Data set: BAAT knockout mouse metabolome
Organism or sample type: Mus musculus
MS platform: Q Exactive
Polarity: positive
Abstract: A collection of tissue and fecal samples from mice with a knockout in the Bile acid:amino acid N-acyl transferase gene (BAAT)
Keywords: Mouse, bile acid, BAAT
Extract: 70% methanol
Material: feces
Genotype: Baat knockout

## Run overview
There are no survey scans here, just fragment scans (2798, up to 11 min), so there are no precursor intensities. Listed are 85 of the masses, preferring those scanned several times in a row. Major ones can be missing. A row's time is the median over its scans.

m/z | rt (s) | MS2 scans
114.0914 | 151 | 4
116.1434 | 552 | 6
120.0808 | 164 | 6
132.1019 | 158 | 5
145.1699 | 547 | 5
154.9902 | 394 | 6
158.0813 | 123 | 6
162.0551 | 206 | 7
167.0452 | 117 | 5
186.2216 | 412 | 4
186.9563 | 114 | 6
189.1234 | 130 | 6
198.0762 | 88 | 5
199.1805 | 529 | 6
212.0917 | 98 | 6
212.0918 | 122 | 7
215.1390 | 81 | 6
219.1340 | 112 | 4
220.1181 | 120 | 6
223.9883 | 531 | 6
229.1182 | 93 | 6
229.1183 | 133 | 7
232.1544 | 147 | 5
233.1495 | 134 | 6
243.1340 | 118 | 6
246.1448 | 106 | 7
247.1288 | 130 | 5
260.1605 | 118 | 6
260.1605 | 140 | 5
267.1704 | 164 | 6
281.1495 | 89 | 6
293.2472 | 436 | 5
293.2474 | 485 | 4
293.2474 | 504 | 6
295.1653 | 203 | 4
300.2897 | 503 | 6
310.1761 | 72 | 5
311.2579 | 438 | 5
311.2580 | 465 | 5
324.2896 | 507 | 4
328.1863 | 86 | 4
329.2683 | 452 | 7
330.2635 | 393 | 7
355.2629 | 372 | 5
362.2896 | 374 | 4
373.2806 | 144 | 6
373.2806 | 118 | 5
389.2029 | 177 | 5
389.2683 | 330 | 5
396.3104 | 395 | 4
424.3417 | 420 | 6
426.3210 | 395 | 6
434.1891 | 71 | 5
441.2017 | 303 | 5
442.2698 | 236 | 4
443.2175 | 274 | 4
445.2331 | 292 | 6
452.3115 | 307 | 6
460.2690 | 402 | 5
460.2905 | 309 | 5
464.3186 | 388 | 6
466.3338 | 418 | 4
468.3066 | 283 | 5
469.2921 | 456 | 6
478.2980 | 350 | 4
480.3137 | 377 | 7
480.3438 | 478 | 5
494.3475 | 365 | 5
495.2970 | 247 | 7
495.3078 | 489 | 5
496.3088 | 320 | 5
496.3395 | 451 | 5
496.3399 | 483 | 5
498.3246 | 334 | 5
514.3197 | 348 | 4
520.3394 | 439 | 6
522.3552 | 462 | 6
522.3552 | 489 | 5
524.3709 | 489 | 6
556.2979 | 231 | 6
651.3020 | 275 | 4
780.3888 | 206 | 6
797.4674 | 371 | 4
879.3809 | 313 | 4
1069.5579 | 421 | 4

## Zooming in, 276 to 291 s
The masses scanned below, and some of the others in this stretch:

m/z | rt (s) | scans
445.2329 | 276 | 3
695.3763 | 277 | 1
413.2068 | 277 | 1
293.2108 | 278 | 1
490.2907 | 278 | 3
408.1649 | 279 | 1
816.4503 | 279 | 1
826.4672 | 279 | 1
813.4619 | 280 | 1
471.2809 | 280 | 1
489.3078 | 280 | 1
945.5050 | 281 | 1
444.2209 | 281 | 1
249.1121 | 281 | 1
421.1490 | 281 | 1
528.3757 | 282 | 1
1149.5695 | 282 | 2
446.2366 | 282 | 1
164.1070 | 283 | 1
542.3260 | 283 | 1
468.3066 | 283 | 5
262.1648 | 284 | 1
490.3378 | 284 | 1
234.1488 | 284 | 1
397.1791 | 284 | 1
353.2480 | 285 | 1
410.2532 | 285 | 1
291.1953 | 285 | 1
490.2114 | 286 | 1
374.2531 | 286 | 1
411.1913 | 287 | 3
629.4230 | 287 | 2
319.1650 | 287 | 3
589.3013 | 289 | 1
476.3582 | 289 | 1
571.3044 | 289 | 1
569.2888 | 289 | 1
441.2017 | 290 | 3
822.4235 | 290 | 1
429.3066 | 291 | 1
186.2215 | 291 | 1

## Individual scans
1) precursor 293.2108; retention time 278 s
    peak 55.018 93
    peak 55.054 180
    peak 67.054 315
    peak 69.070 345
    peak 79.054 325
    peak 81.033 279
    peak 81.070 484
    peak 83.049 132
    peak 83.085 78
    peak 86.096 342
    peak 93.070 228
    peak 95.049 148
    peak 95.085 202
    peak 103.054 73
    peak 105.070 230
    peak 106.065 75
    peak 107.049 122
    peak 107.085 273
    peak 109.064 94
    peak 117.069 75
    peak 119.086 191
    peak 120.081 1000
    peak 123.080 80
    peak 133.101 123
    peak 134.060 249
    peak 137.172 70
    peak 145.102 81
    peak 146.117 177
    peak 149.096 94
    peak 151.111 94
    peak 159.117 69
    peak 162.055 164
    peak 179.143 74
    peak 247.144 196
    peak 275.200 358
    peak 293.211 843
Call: Precursor loses H2O to 275.200. Small ions: 159.117 C12H15+, 149.096 C10H13O+, 145.102 C11H13+, 133.101 C10H13+, 123.080 C8H11O+, 119.086 C9H11+, 109.064 C7H9O+, 107.085 C8H11+, 107.049 C7H7O+, 105.070 C8H9+, 103.054 C8H7+, 95.085 C7H11+, 95.049 C6H7O+, 93.070 C7H9+, 86.096 C5H12N+, 83.085 C6H11+, 83.049 C5H7O+, 81.070 C6H9+, 81.033 C5H5O+, 79.054 C6H7+, 69.070 C5H9+, 67.054 C5H7+, 55.054 C4H7+, 55.018 C3H3O+.

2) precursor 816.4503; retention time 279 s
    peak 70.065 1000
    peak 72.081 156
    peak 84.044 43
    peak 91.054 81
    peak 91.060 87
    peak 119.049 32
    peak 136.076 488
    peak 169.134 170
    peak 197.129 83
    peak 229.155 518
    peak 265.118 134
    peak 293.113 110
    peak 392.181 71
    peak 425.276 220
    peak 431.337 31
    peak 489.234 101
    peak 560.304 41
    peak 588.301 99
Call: C40H62N7O11+; most likely C40H61N7O11 as [M+H]+. No structure assigned. Class: Carboxylic acids and derivatives.
Assigned peaks:
- 588.301 C29H42N5O8+
- 560.304 C23H42N7O9+
- 392.181 C19H26N3O6+
- 293.113 C14H17N2O5+
- 265.118 C13H17N2O4+
- 229.155 C11H21N2O3+
- 197.129 C10H17N2O2+
- 169.134 C9H17N2O+
- 136.076 C8H10NO+
- 91.054 C7H7+
- 84.044 C4H6NO+
- 72.081 C4H10N+
- 70.065 C4H8N+

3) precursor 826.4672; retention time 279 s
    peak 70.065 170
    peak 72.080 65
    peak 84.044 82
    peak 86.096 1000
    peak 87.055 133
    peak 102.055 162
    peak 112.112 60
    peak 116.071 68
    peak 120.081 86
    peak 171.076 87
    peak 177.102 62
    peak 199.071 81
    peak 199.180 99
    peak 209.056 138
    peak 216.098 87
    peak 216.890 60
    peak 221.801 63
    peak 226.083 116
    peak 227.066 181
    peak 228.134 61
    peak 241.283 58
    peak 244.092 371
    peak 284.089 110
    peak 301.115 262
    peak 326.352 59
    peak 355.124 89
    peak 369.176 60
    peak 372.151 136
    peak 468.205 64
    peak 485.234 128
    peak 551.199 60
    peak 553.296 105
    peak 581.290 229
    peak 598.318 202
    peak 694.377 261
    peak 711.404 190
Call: Best ion formula, uncertain: C37H64N9O12+.
Assigned peaks:
- 694.377 C32H52N7O10+
- 598.318 C26H44N7O9+
- 551.199 C24H31N4O11+
- 468.205 C15H30N7O10+
- 284.089 C12H10N7O2+
- 244.092 C9H14N3O5+
- 228.134 C10H18N3O3+
- 216.098 C8H14N3O4+
- 199.180 C11H23N2O+
- 199.071 C8H11N2O4+
- 177.102 C10H13N2O+
- 171.076 C7H11N2O3+
- 120.081 C8H10N+
- 116.071 C5H10NO2+
- 112.112 C7H14N+
- 102.055 C4H8NO2+
- 87.055 C3H7N2O+
- 86.096 C5H12N+
- 84.044 C4H6NO+
- 72.080 C4H10N+
- 70.065 C4H8N+

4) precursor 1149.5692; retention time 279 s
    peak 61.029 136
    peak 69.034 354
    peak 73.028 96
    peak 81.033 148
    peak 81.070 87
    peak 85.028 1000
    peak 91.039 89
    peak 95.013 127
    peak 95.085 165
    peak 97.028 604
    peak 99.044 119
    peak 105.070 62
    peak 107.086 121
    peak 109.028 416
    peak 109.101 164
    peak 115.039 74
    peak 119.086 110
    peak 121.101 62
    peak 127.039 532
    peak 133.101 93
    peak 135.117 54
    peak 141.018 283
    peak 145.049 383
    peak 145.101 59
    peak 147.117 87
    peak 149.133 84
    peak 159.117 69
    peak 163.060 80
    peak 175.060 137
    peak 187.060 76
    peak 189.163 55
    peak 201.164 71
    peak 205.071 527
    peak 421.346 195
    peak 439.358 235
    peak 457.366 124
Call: Tentatively CC(=O)OC1CC(C)(C)CC2C3=CCC4C5(C)CCC(OC6OC(C(=O)O)C(O)C(OC7OCC(O)C(O)C7OC7OC(CO)C(O)C(O)C7O)C6OC6OC(CO)C(O)C(O)C6O)C(C)(C)C5CCC4(C)C3(C)CC(O)C12CO or a related isomer (C55H88O25, [M+H]+).
Assigned peaks:
- 439.358 C30H47O2+
- 421.346 C30H45O+
- 205.071 C8H13O6+
- 201.164 C15H21+
- 189.163 C14H21+
- 187.060 C8H11O5+
- 175.060 C7H11O5+
- 163.060 C6H11O5+
- 159.117 C12H15+
- 149.133 C11H17+
- 147.117 C11H15+
- 145.101 C11H13+
- 145.049 C6H9O4+
- 141.018 C6H5O4+
- 135.117 C10H15+
- 133.101 C10H13+
- 127.039 C6H7O3+
- 121.101 C9H13+
- 119.086 C9H11+
- 115.039 C5H7O3+
- 109.101 C8H13+
- 109.028 C6H5O2+
- 107.086 C8H11+
- 105.070 C8H9+
- 99.044 C5H7O2+
- 97.028 C5H5O2+
- 95.085 C7H11+
- 95.013 C5H3O2+
- 91.039 C3H7O3+
- 85.028 C4H5O2+
- 81.070 C6H9+
- 81.033 C5H5O+
- 73.028 C3H5O2+
- 69.034 C4H5O+
- 61.029 C2H5O2+

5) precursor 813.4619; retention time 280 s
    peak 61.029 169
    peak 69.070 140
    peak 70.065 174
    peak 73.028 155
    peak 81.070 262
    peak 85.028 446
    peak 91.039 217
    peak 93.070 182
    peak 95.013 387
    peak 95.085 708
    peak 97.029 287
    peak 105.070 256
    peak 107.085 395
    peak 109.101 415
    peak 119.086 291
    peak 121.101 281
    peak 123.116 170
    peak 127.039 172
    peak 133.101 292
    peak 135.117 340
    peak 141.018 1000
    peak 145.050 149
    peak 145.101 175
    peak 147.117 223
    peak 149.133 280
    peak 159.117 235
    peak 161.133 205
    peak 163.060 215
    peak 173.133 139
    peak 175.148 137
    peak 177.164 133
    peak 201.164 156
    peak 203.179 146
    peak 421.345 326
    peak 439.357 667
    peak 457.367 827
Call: Small ions: 173.133 C13H17+, 163.060 C6H11O5+, 161.133 C12H17+, 159.117 C12H15+, 147.117 C11H15+, 145.101 C11H13+, 145.050 C6H9O4+, 141.018 C6H5O4+, 135.117 C10H15+, 133.101 C10H13+, 127.039 C6H7O3+, 123.116 C9H15+, 121.101 C9H13+, 119.086 C9H11+, 109.101 C8H13+, 107.085 C8H11+, 105.070 C8H9+, 97.029 C5H5O2+, 95.085 C7H11+, 95.013 C5H3O2+, 93.070 C7H9+, 91.039 C3H7O3+, 85.028 C4H5O2+, 81.070 C6H9+, 73.028 C3H5O2+, 70.065 C4H8N+, 69.070 C5H9+, 61.029 C2H5O2+.

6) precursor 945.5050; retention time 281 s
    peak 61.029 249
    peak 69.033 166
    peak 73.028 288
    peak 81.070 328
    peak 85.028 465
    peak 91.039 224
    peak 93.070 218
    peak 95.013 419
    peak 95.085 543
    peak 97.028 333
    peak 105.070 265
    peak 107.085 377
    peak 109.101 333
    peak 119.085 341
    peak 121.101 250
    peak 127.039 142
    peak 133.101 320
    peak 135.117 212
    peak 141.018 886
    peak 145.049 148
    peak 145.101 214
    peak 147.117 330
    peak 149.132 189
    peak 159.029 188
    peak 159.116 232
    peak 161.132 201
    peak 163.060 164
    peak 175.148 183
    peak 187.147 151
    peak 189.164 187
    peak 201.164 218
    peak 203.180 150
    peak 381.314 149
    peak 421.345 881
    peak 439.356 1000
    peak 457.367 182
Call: C47H77O19+; most likely C47H76O19 as [M+H]+. No structure assigned.
Assigned peaks:
- 457.367 C30H49O3+
- 439.356 C30H47O2+
- 421.345 C30H45O+
- 203.180 C15H23+
- 201.164 C15H21+
- 189.164 C14H21+
- 187.147 C14H19+
- 175.148 C13H19+
- 163.060 C6H11O5+
- 161.132 C12H17+
- 159.116 C12H15+
- 159.029 C6H7O5+
- 149.132 C11H17+
- 147.117 C11H15+
- 145.101 C11H13+
- 145.049 C6H9O4+
- 141.018 C6H5O4+
- 135.117 C10H15+
- 133.101 C10H13+
- 127.039 C6H7O3+
- 121.101 C9H13+
- 119.085 C9H11+
- 109.101 C8H13+
- 107.085 C8H11+
- 105.070 C8H9+
- 97.028 C5H5O2+
- 95.085 C7H11+
- 95.013 C5H3O2+
- 93.070 C7H9+
- 91.039 C3H7O3+
- 85.028 C4H5O2+
- 81.070 C6H9+
- 73.028 C3H5O2+
- 69.033 C4H5O+
- 61.029 C2H5O2+
Chance of each structure for C47H76O19 [M+H]+:
- Kudzusaponin SA2, CC1(C)CC2C3=CCC4C5(C)CCC(OC6OC(C(=O)O)C(O)C(O)C6OC6OC(CO)C(O)C(O)C6O)C(C)(CO)C5CCC4(C)C3(C)CCC2(C)C(OC2OCC(O)C(O)C2O)C1O (0.15)
- none of these (0.85)

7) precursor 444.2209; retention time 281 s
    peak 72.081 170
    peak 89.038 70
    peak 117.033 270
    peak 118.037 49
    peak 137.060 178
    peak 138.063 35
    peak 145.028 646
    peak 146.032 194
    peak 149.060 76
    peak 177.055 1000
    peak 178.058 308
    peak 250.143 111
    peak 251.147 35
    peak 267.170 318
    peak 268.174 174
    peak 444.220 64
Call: Composition C24H31N2O6+; not identified further. The selected precursor is its M+1 isotope peak.

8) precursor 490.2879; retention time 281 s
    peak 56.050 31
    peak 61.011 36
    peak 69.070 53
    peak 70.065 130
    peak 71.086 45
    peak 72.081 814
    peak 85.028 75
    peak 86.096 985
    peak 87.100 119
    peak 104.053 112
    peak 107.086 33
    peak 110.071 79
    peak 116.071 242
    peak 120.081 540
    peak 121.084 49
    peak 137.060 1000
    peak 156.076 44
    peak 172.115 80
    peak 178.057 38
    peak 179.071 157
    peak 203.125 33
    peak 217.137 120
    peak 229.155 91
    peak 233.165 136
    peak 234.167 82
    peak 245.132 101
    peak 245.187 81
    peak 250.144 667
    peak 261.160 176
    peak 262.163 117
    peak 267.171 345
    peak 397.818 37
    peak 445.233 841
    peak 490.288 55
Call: C24H41N3NaO6+; most likely C24H41N3O6 as [M+Na]+. No structure assigned. Another ion of the same compound would help confirm this.
Assigned peaks:
- 490.288 precursor
- 267.171 C14H23N2O3+
- 261.160 C15H21N2O2+
- 250.144 C14H20NO3+
- 245.132 C19H17+
- 233.165 C14H21N2O+
- 229.155 C11H21N2O3+
- 179.071 C10H11O3+
- 156.076 C6H10N3O2+
- 137.060 C8H9O2+
- 120.081 C8H10N+
- 116.071 C5H10NO2+
- 110.071 C5H8N3+
- 86.096 C5H12N+
- 85.028 C4H5O2+
- 72.081 C4H10N+
- 71.086 C5H11+
- 70.065 C4H8N+
- 69.070 C5H9+

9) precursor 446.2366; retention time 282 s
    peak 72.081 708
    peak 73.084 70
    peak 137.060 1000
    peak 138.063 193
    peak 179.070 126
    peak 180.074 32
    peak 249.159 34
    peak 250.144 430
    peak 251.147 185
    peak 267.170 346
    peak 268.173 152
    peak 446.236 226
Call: Small ions: 137.060 C8H9O2+, 72.081 C4H10N+.

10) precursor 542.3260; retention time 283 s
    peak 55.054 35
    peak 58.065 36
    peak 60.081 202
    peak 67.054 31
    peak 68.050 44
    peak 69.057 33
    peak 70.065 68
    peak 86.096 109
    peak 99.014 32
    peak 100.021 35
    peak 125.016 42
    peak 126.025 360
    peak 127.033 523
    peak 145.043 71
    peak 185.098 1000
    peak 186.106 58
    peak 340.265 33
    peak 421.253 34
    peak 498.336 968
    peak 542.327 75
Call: Precursor loses CO2 to 498.336. Small ions: 86.096 C5H12N+, 70.065 C4H8N+, 60.081 C3H10N+.

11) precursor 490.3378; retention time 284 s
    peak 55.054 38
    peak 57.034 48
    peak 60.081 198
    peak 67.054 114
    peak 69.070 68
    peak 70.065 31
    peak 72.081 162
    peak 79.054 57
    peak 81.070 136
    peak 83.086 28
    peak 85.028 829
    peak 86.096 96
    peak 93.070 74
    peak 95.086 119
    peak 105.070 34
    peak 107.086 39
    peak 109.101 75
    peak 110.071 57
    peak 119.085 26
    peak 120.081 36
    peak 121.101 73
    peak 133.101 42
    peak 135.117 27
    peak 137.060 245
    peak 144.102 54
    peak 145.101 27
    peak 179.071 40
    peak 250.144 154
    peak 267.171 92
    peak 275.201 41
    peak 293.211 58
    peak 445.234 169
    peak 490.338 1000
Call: Tentatively the lipid CAR 18:1;O4 (C25H47NO8, [M+H]+).
Assigned peaks:
- 490.338 precursor
- 250.144 C14H20NO3+
- 179.071 C10H11O3+
- 144.102 C7H14NO2+
- 137.060 C8H9O2+
- 133.101 C10H13+
- 121.101 C9H13+
- 120.081 C8H10N+
- 109.101 C8H13+
- 107.086 C8H11+
- 105.070 C8H9+
- 95.086 C7H11+
- 93.070 C7H9+
- 86.096 C5H12N+
- 85.028 C4H5O2+
- 81.070 C6H9+
- 79.054 C6H7+
- 72.081 C4H10N+
- 69.070 C5H9+
- 67.054 C5H7+
- 60.081 C3H10N+
- 57.034 C3H5O+
- 55.054 C4H7+

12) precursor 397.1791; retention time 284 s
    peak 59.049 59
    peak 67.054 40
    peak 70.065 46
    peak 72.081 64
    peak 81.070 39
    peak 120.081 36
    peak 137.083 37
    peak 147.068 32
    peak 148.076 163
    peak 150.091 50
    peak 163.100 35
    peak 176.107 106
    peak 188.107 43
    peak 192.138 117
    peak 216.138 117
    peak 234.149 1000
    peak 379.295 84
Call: Best ion formula, uncertain: C19H29N2O5S+.
Assigned peaks:
- 234.149 C14H20NO2+
- 216.138 C14H18NO+
- 192.138 C12H18NO+
- 188.107 C12H14NO+
- 176.107 C11H14NO+
- 150.091 C9H12NO+
- 148.076 C9H10NO+
- 72.081 C4H10N+
- 70.065 C4H8N+
- 67.054 C5H7+
- 59.049 C3H7O+

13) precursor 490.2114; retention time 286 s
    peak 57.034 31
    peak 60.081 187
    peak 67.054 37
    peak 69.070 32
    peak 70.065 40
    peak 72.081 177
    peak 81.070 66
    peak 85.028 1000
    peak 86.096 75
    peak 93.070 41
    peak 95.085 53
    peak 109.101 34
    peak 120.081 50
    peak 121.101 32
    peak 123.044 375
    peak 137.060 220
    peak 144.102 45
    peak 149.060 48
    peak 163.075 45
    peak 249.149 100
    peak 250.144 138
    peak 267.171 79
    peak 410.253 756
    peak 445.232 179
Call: C22H36NO9S+; most likely C22H35NO9S as [M+H]+. No structure assigned. Class: Fatty Acyls.
Assigned peaks:
- 445.232 C21H35NO9+•
- 410.253 C22H36NO6+ (loss of SO3)
- 250.144 C14H20NO3+
- 249.149 C15H21O3+
- 163.075 C10H11O2+
- 149.060 C9H9O2+
- 144.102 C7H14NO2+
- 137.060 C8H9O2+
- 123.044 C7H7O2+
- 120.081 C8H10N+
- 95.085 C7H11+
- 93.070 C7H9+
- 86.096 C5H12N+
- 85.028 C4H5O2+
- 81.070 C6H9+
- 72.081 C4H10N+
- 70.065 C4H8N+
- 60.081 C3H10N+
Chance of each structure for C22H35NO9S [M+H]+:
- C[N+](C)(C)CC(CC(=O)[O-])OC(=O)CCCCCCCCc1ccc(O)c(OS(=O)(=O)O)c1 (in silico) (0.08)
- C[N+](C)(C)CC(CC(=O)[O-])OC(=O)CCCCCCCCc1cc(O)cc(OS(=O)(=O)O)c1 (in silico) (0.06)
- C[N+](C)(C)CC(CC(=O)[O-])OC(=O)CCCCCCCCc1ccc(OS(=O)(=O)O)c(O)c1 (in silico) (0.03)
- none of these (0.83)

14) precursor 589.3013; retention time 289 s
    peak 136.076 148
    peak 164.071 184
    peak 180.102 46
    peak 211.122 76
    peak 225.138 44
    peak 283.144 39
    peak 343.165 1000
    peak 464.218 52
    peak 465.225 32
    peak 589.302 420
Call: [M+H]+ of C33H40N4O6; best candidate, uncertain: C=CC1=C(C)C(CC2=NC(=Cc3[nH]c(CC4NC(=O)C(C)=C4CC)c(C)c3CCC(=O)O)C(CCC(=O)O)=C2C)NC1=O. Class: Tetrapyrroles and derivatives.
Assigned peaks:
- 589.302 precursor
- 464.218 C26H30N3O5+
- 343.165 C19H23N2O4+
- 225.138 C15H17N2+
- 211.122 C14H15N2+
- 180.102 C10H14NO2+
- 164.071 C9H10NO2+
- 136.076 C8H10NO+
Chance of each structure for C33H40N4O6 [M+H]+:
- C=CC1=C(C)C(CC2=NC(=Cc3[nH]c(CC4NC(=O)C(C)=C4CC)c(C)c3CCC(=O)O)C(CCC(=O)O)=C2C)NC1=O (0.64)
- none of these (0.36)

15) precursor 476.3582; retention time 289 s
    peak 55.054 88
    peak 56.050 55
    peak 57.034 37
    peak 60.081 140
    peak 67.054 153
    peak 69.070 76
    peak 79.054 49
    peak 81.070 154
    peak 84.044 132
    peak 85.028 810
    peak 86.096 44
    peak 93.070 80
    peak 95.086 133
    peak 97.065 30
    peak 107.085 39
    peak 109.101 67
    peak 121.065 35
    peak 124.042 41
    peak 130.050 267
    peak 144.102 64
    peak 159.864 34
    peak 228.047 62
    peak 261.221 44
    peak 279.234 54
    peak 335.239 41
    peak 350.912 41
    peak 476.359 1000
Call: Tentatively the lipid CAR 18:0;O3 (C25H49NO7, [M+H]+).
Assigned peaks:
- 476.359 precursor
- 261.221 C18H29O+
- 144.102 C7H14NO2+
- 130.050 C5H8NO3+
- 121.065 C8H9O+
- 109.101 C8H13+
- 107.085 C8H11+
- 95.086 C7H11+
- 93.070 C7H9+
- 86.096 C5H12N+
- 85.028 C4H5O2+
- 84.044 C4H6NO+
- 81.070 C6H9+
- 79.054 C6H7+
- 69.070 C5H9+
- 67.054 C5H7+
- 60.081 C3H10N+
- 57.034 C3H5O+
- 56.050 C3H6N+
- 55.054 C4H7+

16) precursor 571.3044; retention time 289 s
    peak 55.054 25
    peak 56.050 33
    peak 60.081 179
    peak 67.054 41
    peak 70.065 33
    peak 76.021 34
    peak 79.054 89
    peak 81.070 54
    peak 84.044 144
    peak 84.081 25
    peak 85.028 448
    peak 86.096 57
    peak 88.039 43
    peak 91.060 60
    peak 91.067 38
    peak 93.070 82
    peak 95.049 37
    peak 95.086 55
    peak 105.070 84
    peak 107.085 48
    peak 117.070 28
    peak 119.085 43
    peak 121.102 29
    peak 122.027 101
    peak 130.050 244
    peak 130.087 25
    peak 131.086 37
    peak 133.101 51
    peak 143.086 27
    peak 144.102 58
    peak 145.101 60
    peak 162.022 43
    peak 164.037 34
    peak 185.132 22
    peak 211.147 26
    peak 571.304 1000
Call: Candidate ion formulas, none certain: C28H47N2O8S+, score 0.50. Small ions: 145.101 C11H13+, 144.102 C7H14NO2+, 143.086 C11H11+, 133.101 C10H13+, 131.086 C10H11+, 130.087 C6H12NO2+, 130.050 C5H8NO3+, 119.085 C9H11+, 117.070 C9H9+, 107.085 C8H11+, 105.070 C8H9+, 95.086 C7H11+, 95.049 C6H7O+, 93.070 C7H9+, 88.039 C3H6NO2+, 86.096 C5H12N+, 85.028 C4H5O2+, 84.081 C5H10N+, 84.044 C4H6NO+, 81.070 C6H9+, 79.054 C6H7+, 70.065 C4H8N+, 67.054 C5H7+, 60.081 C3H10N+, 56.050 C3H6N+, 55.054 C4H7+.

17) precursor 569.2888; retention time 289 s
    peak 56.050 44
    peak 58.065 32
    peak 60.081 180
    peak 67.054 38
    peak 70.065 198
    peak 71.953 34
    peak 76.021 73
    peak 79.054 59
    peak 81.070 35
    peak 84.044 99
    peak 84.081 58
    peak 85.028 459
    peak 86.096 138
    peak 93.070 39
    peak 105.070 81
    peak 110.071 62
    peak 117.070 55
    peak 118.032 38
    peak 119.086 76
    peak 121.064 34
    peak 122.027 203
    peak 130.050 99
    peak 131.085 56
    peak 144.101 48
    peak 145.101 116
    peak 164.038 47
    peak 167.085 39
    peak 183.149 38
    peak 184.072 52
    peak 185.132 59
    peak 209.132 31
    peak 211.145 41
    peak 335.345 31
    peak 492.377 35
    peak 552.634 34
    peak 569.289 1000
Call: Best ion formula, uncertain: C26H46N2NaO8S+. Another ion of the same compound would help confirm this.
Assigned peaks:
- 569.289 precursor
- 185.132 C14H17+
- 183.149 C10H19N2O+
- 164.038 C5H10NO3S+
- 145.101 C11H13+
- 144.101 C7H14NO2+
- 131.085 C10H11+
- 130.050 C5H8NO3+
- 122.027 C3H8NO2S+
- 119.086 C9H11+
- 118.032 C4H8NOS+
- 117.070 C9H9+
- 105.070 C8H9+
- 93.070 C7H9+
- 86.096 C5H12N+
- 85.028 C4H5O2+
- 84.081 C5H10N+
- 84.044 C4H6NO+
- 81.070 C6H9+
- 79.054 C6H7+
- 76.021 C2H6NS+
- 70.065 C4H8N+
- 67.054 C5H7+
- 60.081 C3H10N+
- 58.065 C3H8N+
- 56.050 C3H6N+

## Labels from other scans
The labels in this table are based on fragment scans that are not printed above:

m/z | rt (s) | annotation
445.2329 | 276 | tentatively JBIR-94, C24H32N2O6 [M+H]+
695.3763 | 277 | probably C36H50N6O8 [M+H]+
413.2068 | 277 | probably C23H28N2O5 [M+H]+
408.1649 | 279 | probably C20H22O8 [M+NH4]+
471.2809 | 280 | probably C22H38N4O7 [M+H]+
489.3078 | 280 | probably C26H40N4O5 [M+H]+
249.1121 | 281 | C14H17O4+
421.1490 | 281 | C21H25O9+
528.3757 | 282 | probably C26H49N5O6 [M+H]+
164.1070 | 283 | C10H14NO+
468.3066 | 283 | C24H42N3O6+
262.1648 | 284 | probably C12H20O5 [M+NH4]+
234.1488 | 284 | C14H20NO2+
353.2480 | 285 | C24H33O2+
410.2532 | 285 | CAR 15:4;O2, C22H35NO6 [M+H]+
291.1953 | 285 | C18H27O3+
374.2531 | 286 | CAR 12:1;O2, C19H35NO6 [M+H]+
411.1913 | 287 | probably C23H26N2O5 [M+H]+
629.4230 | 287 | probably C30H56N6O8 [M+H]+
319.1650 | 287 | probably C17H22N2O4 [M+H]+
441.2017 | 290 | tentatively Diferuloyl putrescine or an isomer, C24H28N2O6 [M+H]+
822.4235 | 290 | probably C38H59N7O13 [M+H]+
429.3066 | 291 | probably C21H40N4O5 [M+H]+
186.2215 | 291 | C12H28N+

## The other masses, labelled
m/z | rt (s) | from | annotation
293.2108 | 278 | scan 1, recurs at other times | no label (perhaps background, or a peak's tail)
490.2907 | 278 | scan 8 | probably C24H41N3O6 [M+Na]+
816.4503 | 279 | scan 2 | probably C40H61N7O11 [M+H]+
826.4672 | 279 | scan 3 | tentatively C37H64N9O12+
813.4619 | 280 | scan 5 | no label
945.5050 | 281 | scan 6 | probably C47H76O19 [M+H]+
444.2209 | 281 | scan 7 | perhaps an isotope peak of C24H31N2O6+
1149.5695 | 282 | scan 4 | tentatively CC(=O)OC1CC(C)(C)CC2C3=CCC4C5(C)CCC(OC6OC(C(=O)O)C(O)C(OC7OCC(O)C(O)C7OC7OC(CO)C(O)C(O)C7O)C6OC6OC(CO)C(O)C(O)C6O)C(C)(C)C5CCC4(C)C3(C)CC(O)C12CO or an isomer, C55H88O25 [M+H]+
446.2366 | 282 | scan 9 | no label
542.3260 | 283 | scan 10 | no label
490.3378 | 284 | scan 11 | tentatively CAR 18:1;O4, C25H47NO8 [M+H]+
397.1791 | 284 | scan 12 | tentatively C19H29N2O5S+
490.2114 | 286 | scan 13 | probably C22H35NO9S [M+H]+
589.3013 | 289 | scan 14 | tentatively C=CC1=C(C)C(CC2=NC(=Cc3[nH]c(CC4NC(=O)C(C)=C4CC)c(C)c3CCC(=O)O)C(CCC(=O)O)=C2C)NC1=O, C33H40N4O6 [M+H]+
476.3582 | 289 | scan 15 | tentatively CAR 18:0;O3, C25H49NO7 [M+H]+
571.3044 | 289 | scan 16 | no label
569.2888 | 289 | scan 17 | tentatively C26H46N2NaO8S+